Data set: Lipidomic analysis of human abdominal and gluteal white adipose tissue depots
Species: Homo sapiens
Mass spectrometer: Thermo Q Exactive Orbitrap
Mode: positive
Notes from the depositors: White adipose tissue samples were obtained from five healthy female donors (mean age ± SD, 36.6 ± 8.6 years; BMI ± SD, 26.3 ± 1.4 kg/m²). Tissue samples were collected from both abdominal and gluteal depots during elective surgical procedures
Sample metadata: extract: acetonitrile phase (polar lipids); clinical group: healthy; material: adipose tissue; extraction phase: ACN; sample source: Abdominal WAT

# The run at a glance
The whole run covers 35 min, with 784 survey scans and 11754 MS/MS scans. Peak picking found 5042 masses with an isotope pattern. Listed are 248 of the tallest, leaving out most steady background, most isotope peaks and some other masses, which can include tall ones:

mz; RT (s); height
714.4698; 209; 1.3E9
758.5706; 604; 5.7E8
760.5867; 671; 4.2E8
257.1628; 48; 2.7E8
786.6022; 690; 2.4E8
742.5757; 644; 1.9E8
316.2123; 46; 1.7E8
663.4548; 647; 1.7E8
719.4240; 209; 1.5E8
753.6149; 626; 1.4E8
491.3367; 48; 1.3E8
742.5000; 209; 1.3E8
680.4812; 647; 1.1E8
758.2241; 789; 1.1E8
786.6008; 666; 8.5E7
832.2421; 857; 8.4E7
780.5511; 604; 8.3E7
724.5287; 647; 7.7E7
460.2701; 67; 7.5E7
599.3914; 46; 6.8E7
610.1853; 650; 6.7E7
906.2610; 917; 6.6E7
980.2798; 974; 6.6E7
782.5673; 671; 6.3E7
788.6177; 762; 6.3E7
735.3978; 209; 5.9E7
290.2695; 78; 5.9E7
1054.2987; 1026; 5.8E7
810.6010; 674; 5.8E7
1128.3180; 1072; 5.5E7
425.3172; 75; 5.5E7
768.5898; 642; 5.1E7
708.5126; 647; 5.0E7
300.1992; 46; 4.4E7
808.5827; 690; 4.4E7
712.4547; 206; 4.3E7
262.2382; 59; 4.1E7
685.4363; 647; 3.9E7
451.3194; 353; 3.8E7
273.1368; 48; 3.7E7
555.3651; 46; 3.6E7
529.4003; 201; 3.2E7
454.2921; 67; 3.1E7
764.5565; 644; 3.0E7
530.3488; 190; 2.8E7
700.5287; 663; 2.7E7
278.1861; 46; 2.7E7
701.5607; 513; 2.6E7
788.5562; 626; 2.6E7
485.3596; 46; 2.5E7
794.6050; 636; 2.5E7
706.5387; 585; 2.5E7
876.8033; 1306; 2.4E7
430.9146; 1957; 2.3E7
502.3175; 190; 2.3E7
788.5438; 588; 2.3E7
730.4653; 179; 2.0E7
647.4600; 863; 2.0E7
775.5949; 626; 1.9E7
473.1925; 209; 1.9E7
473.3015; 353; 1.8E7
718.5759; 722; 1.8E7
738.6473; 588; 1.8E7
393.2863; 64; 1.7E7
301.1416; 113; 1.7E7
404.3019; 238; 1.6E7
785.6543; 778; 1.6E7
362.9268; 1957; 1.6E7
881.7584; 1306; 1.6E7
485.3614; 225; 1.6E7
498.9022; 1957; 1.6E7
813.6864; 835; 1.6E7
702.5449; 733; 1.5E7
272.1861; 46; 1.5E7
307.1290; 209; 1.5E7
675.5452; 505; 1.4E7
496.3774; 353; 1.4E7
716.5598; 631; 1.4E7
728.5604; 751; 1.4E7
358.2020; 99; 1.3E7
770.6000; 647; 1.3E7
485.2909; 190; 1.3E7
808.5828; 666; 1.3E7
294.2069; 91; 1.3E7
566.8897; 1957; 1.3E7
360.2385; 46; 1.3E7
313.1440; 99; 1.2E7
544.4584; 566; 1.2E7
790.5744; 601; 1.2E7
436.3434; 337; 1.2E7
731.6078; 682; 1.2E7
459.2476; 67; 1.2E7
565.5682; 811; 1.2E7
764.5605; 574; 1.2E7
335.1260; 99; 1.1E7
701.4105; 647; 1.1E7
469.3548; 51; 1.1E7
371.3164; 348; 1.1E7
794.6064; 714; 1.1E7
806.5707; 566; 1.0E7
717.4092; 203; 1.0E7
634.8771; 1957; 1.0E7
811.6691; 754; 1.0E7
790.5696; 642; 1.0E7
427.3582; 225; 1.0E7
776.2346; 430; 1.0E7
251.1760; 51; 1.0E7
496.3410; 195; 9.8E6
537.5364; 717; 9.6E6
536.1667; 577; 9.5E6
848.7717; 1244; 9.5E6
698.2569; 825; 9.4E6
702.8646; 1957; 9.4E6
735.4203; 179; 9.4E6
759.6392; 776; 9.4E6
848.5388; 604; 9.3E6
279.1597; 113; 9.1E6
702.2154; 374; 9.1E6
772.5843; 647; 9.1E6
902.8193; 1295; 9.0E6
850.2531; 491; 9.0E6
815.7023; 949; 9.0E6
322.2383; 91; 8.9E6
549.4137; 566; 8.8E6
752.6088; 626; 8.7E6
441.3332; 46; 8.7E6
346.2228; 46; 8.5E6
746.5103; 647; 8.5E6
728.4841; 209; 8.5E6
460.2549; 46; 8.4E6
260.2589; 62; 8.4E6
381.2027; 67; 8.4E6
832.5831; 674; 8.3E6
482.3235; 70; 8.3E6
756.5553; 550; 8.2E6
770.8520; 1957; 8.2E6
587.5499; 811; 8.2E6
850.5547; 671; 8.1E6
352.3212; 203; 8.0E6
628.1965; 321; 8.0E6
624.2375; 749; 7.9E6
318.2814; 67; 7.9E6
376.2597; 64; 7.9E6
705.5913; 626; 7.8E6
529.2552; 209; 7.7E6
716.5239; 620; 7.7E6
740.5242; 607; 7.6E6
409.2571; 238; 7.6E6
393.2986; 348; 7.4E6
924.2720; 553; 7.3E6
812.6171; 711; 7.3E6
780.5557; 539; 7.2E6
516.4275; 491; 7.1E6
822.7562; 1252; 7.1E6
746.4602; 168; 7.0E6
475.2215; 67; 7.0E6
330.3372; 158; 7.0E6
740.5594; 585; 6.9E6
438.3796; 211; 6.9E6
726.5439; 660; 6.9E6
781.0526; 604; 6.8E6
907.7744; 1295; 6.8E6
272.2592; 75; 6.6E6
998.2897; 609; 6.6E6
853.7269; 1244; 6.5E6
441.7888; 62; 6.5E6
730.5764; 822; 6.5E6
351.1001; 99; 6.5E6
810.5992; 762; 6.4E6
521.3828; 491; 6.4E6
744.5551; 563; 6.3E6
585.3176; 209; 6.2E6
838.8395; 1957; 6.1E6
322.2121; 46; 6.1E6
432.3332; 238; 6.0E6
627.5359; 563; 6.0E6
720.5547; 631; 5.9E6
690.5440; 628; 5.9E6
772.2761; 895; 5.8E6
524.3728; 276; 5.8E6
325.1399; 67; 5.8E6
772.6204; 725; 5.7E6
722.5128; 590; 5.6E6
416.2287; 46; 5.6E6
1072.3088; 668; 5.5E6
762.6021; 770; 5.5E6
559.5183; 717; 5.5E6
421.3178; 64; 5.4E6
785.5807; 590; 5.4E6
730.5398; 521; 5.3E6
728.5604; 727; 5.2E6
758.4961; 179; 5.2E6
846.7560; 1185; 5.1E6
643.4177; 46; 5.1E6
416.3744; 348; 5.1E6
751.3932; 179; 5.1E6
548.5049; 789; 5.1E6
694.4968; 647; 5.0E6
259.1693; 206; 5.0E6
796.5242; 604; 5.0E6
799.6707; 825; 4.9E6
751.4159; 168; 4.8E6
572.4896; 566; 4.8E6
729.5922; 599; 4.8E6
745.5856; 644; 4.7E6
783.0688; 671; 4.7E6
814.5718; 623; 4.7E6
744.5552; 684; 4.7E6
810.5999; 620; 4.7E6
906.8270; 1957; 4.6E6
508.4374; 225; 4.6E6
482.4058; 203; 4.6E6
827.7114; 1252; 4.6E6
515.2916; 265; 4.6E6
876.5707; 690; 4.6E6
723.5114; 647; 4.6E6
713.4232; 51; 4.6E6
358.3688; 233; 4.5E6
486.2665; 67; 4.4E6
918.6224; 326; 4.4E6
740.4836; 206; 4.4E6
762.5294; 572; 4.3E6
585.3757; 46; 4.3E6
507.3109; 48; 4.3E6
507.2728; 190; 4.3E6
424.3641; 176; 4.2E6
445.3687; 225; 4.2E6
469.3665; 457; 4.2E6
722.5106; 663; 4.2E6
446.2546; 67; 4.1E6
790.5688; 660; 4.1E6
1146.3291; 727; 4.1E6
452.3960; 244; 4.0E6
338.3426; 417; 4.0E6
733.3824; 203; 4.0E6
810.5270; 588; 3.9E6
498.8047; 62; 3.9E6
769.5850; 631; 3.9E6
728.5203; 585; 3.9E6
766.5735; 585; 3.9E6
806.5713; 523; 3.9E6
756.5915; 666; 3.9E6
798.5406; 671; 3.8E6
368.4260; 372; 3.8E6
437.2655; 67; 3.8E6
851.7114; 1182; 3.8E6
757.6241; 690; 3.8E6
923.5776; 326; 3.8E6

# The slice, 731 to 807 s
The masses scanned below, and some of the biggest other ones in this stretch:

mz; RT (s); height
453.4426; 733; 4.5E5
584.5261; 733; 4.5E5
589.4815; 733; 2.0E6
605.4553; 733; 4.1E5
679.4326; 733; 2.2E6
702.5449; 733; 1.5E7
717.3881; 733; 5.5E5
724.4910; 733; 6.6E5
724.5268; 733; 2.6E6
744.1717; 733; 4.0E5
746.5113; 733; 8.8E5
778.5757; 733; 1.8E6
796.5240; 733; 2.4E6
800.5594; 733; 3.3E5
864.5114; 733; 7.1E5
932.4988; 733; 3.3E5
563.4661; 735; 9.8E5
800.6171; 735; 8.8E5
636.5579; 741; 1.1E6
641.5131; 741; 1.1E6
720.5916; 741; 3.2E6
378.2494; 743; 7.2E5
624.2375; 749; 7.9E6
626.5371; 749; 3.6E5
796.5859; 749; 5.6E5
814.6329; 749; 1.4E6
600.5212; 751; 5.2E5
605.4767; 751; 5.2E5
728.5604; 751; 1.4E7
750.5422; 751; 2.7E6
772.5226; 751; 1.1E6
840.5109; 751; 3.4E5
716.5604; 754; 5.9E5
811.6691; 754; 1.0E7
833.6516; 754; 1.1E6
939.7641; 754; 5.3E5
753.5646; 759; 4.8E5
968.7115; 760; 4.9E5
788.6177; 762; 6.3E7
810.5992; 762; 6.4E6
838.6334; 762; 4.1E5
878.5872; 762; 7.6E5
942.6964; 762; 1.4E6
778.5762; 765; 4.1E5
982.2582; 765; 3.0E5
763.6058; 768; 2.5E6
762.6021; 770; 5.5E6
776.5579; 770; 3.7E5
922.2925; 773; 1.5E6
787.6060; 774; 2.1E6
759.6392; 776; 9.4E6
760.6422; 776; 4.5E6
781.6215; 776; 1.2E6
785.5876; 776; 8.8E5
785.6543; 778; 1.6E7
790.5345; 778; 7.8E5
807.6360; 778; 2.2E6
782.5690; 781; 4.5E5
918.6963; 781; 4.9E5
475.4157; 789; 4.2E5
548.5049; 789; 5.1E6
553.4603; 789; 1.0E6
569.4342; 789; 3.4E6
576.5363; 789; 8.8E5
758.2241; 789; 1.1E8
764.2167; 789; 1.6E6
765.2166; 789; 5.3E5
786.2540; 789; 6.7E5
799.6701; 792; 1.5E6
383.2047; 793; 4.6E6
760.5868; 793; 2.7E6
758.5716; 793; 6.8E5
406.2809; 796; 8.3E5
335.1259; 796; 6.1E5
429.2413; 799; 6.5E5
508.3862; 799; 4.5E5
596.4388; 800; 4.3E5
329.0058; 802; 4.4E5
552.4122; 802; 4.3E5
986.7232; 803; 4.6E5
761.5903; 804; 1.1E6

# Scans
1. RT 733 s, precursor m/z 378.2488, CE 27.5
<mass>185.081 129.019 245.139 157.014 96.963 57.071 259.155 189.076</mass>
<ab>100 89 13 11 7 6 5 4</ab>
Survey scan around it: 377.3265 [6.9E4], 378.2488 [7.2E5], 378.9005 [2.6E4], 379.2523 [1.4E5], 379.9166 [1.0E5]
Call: [M+NH4]+ of C18H32O7, probably Tributyl citrate, CCCCOC(=O)CC(O)(CC(=O)OCCCC)C(=O)OCCCC. Estimated probability 0.73.
Candidates for C18H32O7 [M+NH4]+, with the chance of each:
  Tributyl citrate, CCCCOC(=O)CC(O)(CC(=O)OCCCC)C(=O)OCCCC 73%
  tris(2-methylpropyl) 2-hydroxypropane-1,2,3-tricarboxylate, CC(C)COC(=O)CC(O)(CC(=O)OCC(C)C)C(=O)OCC(C)C 5%
  dibutyl 2-(1-butylperoxyethenyl)-2-hydroxybutanedioate, C=C(OOCCCC)C(O)(CC(=O)OCCCC)C(=O)OCCCC 3%
  none of these 19%

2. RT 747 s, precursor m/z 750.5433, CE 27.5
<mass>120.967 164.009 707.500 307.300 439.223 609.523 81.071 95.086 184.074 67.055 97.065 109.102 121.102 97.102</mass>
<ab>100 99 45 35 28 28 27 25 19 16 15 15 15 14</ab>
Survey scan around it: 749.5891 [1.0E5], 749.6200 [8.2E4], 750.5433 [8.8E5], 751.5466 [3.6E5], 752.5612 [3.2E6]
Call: Neutral losses: C2H8NO4P to 609.523. Peaks explained: 707.500 C39H73NaO7P+, 439.223 C21H37NaO6P+, 307.300 C21H39O+, 164.009 C2H8NNaO4P+, 95.086 C7H11+, 81.071 C6H9+. Ion formula C41H78NNaO7P+; adduct and structure open. Estimated probability 0.94. Likely class: Glycerophospholipids.

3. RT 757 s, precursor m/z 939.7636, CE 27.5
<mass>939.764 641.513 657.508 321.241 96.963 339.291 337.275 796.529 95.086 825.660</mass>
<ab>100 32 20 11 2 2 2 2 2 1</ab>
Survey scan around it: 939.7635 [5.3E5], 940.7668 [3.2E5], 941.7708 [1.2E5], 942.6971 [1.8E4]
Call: Tentative composition C57H104NaO8+.

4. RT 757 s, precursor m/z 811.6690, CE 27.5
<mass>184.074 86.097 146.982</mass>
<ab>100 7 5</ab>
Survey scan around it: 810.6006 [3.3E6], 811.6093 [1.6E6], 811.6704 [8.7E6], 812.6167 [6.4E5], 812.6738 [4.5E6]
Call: Fragments: 184.074 C5H15NO4P+, 86.097 C5H12N+. Likely the lipid SM 42:3;O2 (C47H91N2O6P, [M+H]+). Estimated probability 0.76.

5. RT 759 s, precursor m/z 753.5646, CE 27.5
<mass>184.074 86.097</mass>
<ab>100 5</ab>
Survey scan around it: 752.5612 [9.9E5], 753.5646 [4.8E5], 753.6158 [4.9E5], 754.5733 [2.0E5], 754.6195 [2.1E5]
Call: Ion formula C43H79NO7P+; adduct and structure open. Estimated probability 0.97. Likely class: Glycerophospholipids. The selected precursor is its M+1 isotope peak. The spectrum may be mixed.

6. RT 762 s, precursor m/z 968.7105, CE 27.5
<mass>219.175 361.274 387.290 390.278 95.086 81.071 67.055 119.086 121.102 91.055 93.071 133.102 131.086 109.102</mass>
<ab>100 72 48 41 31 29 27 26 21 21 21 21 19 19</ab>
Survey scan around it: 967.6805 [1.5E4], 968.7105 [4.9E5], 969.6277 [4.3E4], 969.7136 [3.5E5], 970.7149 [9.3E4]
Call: Low-mass fragments fit 121.102 C9H13+, 119.086 C9H11+, 95.086 C7H11+, 93.071 C7H9+, 91.055 C7H7+.

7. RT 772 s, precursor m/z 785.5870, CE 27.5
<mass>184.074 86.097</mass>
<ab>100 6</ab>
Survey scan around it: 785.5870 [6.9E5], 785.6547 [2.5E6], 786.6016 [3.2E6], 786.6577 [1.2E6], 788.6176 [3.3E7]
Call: Ion formula C42H84NNaO8P+; adduct and structure open. Estimated probability 0.93. Likely class: Glycerophospholipids. The selected precursor is its M+1 isotope peak. The spectrum may be mixed.

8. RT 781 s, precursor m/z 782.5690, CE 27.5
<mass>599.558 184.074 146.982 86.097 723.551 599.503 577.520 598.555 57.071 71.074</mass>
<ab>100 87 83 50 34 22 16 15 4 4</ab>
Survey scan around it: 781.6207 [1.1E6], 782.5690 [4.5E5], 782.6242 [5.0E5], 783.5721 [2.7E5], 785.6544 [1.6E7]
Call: Likely the lipid PC 34:1 (C42H82NO8P, [M+Na]+). This ion alone may not settle the call. Estimated probability 0.87. The spectrum may be mixed.

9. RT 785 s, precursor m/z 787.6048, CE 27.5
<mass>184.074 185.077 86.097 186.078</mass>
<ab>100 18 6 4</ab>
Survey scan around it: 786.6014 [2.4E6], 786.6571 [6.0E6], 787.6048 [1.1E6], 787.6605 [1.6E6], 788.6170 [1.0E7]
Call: Ion formula C44H85NO8P+; adduct and structure open. Estimated probability 0.97. Likely class: Glycerophospholipids. The selected precursor is its M+1 isotope peak. The spectrum may be mixed.

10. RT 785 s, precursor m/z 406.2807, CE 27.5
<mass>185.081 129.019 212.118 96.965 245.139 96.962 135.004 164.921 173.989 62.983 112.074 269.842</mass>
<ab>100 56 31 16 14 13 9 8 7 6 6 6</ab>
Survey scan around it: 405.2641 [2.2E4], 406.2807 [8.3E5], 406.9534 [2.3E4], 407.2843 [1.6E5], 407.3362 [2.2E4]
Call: Ion C20H40NO7+, likely [M+NH4]+ of C20H36O7; structure open. A better scan would help confirm this. Estimated probability 0.89.
Candidates for C20H36O7 [M+NH4]+, with the chance of each:
  CCCCCCOC(=O)C(O)(CC(=O)OCCCC)CC(=O)OCCCC 16%
  CCCCCCOC(=O)CC(O)(CC(=O)OCCCC)C(=O)OCCCC (in silico) 9%
  none of these 75%

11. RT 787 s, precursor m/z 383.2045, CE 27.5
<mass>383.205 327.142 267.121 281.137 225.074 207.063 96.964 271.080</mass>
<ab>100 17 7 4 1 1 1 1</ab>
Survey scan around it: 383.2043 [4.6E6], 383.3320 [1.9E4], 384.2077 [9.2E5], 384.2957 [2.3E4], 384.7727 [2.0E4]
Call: Neutral losses: C4H8 to 327.142. Assigned product ions: 327.142 C14H24NaO7+, 281.137 C13H22NaO5+, 267.121 C12H20NaO5+. [M+Na]+ of C18H32O7, probably Tributyl citrate, CCCCOC(=O)CC(O)(CC(=O)OCCCC)C(=O)OCCCC. Estimated probability 0.89. Likely class: Carboxylic acids and derivatives.
Candidates for C18H32O7 [M+Na]+, with the chance of each:
  Tributyl citrate, CCCCOC(=O)CC(O)(CC(=O)OCCCC)C(=O)OCCCC 89%
  tris(2-methylpropyl) 2-hydroxypropane-1,2,3-tricarboxylate, CC(C)COC(=O)CC(O)(CC(=O)OCC(C)C)C(=O)OCC(C)C 6%
  none of these 5%

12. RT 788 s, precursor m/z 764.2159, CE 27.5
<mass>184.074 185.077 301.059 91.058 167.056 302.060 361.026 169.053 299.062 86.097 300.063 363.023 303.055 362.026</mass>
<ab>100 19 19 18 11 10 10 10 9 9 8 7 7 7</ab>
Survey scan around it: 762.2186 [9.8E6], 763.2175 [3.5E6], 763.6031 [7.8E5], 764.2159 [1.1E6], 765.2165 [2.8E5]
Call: Low-mass fragments fit 86.097 C5H12N+.

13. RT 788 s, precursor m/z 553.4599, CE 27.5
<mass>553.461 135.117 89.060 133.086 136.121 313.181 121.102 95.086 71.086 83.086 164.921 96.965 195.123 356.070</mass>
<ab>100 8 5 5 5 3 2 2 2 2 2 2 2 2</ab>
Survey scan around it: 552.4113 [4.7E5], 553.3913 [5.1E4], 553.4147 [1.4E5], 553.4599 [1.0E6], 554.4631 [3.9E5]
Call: Tentative composition C35H62NaO3+.

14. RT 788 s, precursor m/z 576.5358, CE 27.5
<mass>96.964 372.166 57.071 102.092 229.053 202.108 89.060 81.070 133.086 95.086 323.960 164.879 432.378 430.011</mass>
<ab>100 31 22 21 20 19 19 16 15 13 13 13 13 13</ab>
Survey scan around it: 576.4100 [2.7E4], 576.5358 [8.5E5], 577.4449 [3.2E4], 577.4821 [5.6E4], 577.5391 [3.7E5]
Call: Tentative composition C37H70NO3+. A better scan would help confirm this. Some main peaks are unassigned, so the spectrum may be mixed.

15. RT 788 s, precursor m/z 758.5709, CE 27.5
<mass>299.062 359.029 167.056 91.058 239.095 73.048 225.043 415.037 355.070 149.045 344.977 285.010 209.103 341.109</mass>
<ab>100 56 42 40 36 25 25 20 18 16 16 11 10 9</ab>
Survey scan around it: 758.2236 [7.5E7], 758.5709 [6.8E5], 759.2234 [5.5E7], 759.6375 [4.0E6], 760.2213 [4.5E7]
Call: Tentative composition C42H81NO8P+. The spectrum may be mixed.

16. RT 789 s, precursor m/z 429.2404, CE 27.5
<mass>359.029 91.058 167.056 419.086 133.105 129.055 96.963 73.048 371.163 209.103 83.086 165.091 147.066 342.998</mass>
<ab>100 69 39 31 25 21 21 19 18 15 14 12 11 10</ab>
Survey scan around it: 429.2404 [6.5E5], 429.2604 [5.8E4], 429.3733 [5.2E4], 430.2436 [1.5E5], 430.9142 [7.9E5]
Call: Tentative composition C24H38KO4+. A better scan would help confirm this. Some main peaks are unassigned, so the spectrum may be mixed.

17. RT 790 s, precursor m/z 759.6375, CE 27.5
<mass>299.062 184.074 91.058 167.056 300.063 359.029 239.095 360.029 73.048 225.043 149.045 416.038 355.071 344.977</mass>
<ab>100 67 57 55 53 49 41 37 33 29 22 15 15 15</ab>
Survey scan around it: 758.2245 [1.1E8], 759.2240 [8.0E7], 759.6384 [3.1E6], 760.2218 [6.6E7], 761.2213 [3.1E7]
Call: Ion formula C43H88N2O6P+; adduct and structure open. A better scan would help confirm this. The spectrum may be mixed.

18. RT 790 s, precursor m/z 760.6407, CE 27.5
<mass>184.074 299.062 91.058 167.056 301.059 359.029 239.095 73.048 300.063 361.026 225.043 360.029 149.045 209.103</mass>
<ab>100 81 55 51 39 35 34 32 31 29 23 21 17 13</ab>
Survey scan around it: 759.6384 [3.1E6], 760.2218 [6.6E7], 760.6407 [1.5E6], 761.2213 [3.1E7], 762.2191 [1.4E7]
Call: Ion formula C43H88N2O6P+; adduct and structure open. The selected precursor is its M+1 isotope peak. The spectrum may be mixed.

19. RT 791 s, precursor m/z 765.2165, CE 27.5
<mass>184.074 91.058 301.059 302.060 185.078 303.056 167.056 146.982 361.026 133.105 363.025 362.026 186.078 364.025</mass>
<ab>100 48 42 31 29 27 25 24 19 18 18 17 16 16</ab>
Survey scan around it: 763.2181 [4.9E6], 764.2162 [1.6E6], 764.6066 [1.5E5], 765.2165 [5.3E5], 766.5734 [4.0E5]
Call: Not annotated.

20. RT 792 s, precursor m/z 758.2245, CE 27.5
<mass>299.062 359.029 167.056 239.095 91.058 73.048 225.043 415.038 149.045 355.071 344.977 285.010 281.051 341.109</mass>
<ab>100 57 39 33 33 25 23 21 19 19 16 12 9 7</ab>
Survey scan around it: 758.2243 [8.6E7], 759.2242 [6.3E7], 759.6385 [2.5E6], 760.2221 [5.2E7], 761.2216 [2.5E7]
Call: Reads as siloxane background ion. Estimated probability 0.95.

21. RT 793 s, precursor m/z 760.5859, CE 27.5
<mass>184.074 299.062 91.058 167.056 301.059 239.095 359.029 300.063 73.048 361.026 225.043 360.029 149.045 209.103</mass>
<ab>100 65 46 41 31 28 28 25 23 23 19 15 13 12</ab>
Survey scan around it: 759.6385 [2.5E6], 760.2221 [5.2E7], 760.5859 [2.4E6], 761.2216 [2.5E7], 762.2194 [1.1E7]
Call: Assigned ions: 184.074 C5H15NO4P+, 149.045 C5H9O5+. Ion C42H83NO8P+, likely [M+H]+ of C42H82NO8P; structure open. The spectrum may be mixed.

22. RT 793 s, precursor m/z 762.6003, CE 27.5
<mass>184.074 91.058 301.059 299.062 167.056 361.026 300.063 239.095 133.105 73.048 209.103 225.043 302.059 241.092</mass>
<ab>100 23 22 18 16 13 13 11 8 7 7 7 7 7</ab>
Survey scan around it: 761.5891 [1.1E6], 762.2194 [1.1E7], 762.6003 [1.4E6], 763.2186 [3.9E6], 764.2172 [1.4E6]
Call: Likely the lipid PC 34:0 (C42H84NO8P, [M+H]+). The spectrum may be mixed.

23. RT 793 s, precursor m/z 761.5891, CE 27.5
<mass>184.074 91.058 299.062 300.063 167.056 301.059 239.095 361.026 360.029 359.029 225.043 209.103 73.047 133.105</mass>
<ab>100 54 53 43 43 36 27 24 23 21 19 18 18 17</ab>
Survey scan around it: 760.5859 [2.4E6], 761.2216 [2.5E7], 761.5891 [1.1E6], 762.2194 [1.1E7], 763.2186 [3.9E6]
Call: Ion formula C42H83NO8P+; adduct and structure open. The selected precursor is its M+1 isotope peak. The spectrum may be mixed.

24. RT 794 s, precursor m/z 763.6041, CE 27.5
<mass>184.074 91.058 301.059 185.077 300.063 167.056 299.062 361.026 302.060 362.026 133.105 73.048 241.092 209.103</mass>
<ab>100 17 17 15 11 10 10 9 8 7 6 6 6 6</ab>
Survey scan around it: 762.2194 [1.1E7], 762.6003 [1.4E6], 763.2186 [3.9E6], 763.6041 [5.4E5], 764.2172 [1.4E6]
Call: Likely the lipid PC 34:0 (C42H84NO8P, [M+H]+). The selected precursor is its M+1 isotope peak. Estimated probability 0.85. The spectrum may be mixed.

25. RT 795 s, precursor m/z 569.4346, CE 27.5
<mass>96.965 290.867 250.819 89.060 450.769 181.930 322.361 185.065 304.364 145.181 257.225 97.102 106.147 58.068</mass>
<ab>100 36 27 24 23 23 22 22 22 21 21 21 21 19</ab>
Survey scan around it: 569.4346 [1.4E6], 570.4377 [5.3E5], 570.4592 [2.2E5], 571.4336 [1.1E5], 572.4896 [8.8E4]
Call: Appears at about the same time as scan 13, and together they fit one molecule, C35H62O3, as [M+Na]+ there and [M+K]+ here. The ion is then C35H62KO3+.

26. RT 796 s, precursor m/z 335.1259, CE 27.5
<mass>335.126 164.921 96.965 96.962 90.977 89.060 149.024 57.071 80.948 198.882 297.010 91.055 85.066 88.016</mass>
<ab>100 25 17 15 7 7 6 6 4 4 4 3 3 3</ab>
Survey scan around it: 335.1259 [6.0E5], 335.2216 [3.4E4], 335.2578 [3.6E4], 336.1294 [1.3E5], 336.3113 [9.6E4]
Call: Ion formula C19H20NaO4+; adduct and structure open. This ion alone may not settle the call.

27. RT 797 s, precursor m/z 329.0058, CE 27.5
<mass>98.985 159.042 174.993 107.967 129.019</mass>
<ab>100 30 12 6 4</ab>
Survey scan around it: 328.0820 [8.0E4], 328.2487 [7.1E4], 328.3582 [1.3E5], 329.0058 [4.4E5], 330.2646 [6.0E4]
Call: Tentative composition C9H19Cl3O4P+. The selected precursor is its M+2 isotope peak.

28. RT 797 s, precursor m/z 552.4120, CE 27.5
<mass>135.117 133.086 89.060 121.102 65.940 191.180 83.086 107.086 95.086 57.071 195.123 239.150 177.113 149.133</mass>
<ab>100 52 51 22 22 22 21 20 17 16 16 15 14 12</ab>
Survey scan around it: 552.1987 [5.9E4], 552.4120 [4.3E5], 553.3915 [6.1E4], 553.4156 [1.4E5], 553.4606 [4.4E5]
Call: Peaks explained: 135.117 C10H15+, 133.086 C6H13O3+, 121.102 C9H13+, 89.060 C4H9O2+. Tentative composition C28H58NO9+. Estimated probability 0.64.

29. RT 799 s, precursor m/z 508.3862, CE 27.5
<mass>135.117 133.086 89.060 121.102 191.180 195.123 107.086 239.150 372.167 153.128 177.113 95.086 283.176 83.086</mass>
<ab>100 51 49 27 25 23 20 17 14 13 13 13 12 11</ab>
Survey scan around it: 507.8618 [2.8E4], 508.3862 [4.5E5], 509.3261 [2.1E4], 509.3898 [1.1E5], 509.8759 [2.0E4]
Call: Ion C26H54NO8+, likely [M+NH4]+ of C26H50O8; structure open. Estimated probability 0.77.

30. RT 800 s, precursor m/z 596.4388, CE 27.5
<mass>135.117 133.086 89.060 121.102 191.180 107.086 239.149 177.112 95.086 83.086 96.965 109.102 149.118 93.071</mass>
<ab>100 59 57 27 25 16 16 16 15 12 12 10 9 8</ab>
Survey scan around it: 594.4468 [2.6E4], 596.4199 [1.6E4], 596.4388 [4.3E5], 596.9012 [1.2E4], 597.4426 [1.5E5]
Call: Tentative composition C30H62NO10+. Estimated probability 0.52.

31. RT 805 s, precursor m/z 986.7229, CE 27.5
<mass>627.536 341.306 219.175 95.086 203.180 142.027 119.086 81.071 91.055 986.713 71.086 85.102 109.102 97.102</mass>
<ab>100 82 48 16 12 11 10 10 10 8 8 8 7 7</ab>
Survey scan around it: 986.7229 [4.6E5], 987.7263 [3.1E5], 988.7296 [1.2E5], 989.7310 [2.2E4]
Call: Low-mass fragments fit 119.086 C9H11+, 95.086 C7H11+, 91.055 C7H7+, 85.102 C6H13+, 81.071 C6H9+.

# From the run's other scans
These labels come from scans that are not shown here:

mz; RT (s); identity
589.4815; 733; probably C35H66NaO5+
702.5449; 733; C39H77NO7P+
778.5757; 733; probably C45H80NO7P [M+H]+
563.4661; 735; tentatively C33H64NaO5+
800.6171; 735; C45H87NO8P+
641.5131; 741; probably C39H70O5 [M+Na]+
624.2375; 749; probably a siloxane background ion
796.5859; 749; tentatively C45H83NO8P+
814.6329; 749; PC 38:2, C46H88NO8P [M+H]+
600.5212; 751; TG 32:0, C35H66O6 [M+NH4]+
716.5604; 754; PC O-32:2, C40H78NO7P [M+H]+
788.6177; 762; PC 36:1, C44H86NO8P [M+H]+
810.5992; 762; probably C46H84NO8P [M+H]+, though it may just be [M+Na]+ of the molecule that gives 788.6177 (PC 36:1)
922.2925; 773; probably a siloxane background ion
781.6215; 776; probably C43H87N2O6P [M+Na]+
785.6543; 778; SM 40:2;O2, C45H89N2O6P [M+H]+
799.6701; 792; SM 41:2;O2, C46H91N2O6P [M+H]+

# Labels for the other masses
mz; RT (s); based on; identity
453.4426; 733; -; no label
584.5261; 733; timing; probably [M+NH4]+ of the molecule that gives 589.4815 (C35H66O5)
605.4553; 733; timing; probably [M+K]+ of the molecule that gives 589.4815 (C35H66O5)
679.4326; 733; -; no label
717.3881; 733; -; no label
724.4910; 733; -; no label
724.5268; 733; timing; probably [M+Na]+ of the molecule that gives 702.5449 (C39H76NO7P)
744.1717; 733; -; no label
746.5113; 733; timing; probably [M+2Na-H]+ of the molecule that gives 702.5449 (C39H76NO7P)
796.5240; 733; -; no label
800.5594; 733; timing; probably [M+Na]+ of the molecule that gives 778.5757 (C45H80NO7P)
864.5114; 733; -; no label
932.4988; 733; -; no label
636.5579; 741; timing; probably [M+NH4]+ of the molecule that gives 641.5131 (C39H70O5)
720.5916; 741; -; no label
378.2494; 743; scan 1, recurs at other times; likely Tributyl citrate, C18H32O7 [M+NH4]+, usually a lab contaminant (perhaps background, or a peak's tail)
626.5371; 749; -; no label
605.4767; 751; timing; probably [M+Na]+ of the molecule that gives 600.5212 (TG 32:0)
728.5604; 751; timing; probably [M+H]+ of the molecule that gives 750.5422 (C41H78NO7P)
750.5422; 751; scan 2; C41H78NNaO7P+, which with 728.5604 and 772.5226 fits [M+Na]+ of C41H78NO7P
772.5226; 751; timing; probably [M+2Na-H]+ of the molecule that gives 750.5422 (C41H78NO7P)
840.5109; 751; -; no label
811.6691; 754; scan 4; likely SM 42:3;O2, C47H91N2O6P [M+H]+
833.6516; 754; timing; probably [M+Na]+ of the molecule that gives 811.6691 (likely SM 42:3;O2)
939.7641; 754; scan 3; tentatively C57H104NaO8+
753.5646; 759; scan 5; perhaps an isotope peak of C43H79NO7P+
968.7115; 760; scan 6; no label
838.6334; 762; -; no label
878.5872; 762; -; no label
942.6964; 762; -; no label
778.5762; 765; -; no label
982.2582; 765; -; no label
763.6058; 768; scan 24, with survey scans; probably an isotope peak of 762.6021
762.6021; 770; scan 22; likely PC 34:0, C42H84NO8P [M+H]+ (the spectrum may be mixed)
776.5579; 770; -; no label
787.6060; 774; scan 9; perhaps an isotope peak of C44H85NO8P+
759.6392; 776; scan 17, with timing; probably [M+H]+ of the molecule that gives 781.6215 (C43H87N2O6P)
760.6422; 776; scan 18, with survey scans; probably an isotope peak of 759.6392
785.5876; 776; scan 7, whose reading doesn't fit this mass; no label
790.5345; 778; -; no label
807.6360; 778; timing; probably [M+Na]+ of the molecule that gives 785.6543 (SM 40:2;O2)
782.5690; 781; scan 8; likely PC 34:1, C42H82NO8P [M+Na]+ (the spectrum may be mixed)
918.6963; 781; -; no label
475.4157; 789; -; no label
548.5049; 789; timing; probably [M+NH4]+ of the molecule that gives 569.4342 (C35H62O3)
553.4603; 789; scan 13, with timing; probably [M+Na]+ of the molecule that gives 569.4342 (C35H62O3)
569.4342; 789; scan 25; probably C35H62KO3+ (the spectrum may be mixed), which with 553.4603 and 548.5049 fits [M+K]+ of C35H62O3
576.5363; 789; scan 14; tentatively C37H70NO3+ (the spectrum may be mixed)
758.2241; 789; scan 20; probably a siloxane background ion
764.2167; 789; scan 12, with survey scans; probably an isotope peak of 762.2193
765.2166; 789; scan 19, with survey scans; probably an isotope peak of 762.2193
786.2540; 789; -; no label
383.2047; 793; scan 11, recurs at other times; likely Tributyl citrate, C18H32O7 [M+Na]+, usually a lab contaminant (perhaps background, or a peak's tail)
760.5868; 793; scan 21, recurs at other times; probably C42H82NO8P [M+H]+ (the spectrum may be mixed) (perhaps background, or a peak's tail)
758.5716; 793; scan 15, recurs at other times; tentatively C42H81NO8P+ (the spectrum may be mixed) (perhaps background, or a peak's tail)
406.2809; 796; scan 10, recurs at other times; probably C20H36O7 [M+NH4]+ (perhaps background, or a peak's tail)
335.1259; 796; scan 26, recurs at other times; probably C19H20NaO4+ (perhaps background, or a peak's tail)
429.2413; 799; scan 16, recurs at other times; tentatively C24H38KO4+ (the spectrum may be mixed) (perhaps background, or a peak's tail)
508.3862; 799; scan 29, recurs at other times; probably C26H50O8 [M+NH4]+ (perhaps background, or a peak's tail)
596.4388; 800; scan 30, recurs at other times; tentatively C30H62NO10+ (perhaps background, or a peak's tail)
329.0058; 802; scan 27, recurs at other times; perhaps an isotope peak of C9H19Cl3O4P+ (perhaps background, or a peak's tail)
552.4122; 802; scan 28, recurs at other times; tentatively C28H58NO9+ (perhaps background, or a peak's tail)
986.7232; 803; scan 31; no label
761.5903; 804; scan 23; perhaps an isotope peak of C42H83NO8P+

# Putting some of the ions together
- At 733 s, 2 masses probably come from one molecule, C45H80NO7P: 778.5757 [M+H]+ and 800.5594 [M+Na]+.
- At 733 s, 3 masses probably come from one molecule, C39H76NO7P: 702.5449 [M+H]+, 724.5268 [M+Na]+ and 746.5113 [M+2Na-H]+.
- At 733 s, 3 masses probably come from one molecule, C35H66O5: 589.4815 [M+Na]+, 584.5261 [M+NH4]+ and 605.4553 [M+K]+.
- At 741 s, 2 masses probably come from one molecule, C39H70O5: 641.5131 [M+Na]+ and 636.5579 [M+NH4]+.
- At 751 s, 2 masses probably come from one molecule, TG 32:0 (C35H66O6): 600.5212 [M+NH4]+ and 605.4767 [M+Na]+.
- At 751 s, 3 masses probably come from one molecule, C41H78NO7P: 750.5422 [M+Na]+, 728.5604 [M+H]+ and 772.5226 [M+2Na-H]+.
- At 754 s, 2 masses probably come from one molecule, likely SM 42:3;O2 (C47H91N2O6P): 811.6691 [M+H]+ and 833.6516 [M+Na]+.
- At 776 s, 2 masses probably come from one molecule, C43H87N2O6P: 781.6215 [M+Na]+ and 759.6392 [M+H]+.
- At 778 s, 2 masses probably come from one molecule, SM 40:2;O2 (C45H89N2O6P): 785.6543 [M+H]+ and 807.6360 [M+Na]+.
- At 789 s, 3 masses probably come from one molecule, C35H62O3: 569.4342 [M+K]+, 553.4603 [M+Na]+ and 548.5049 [M+NH4]+.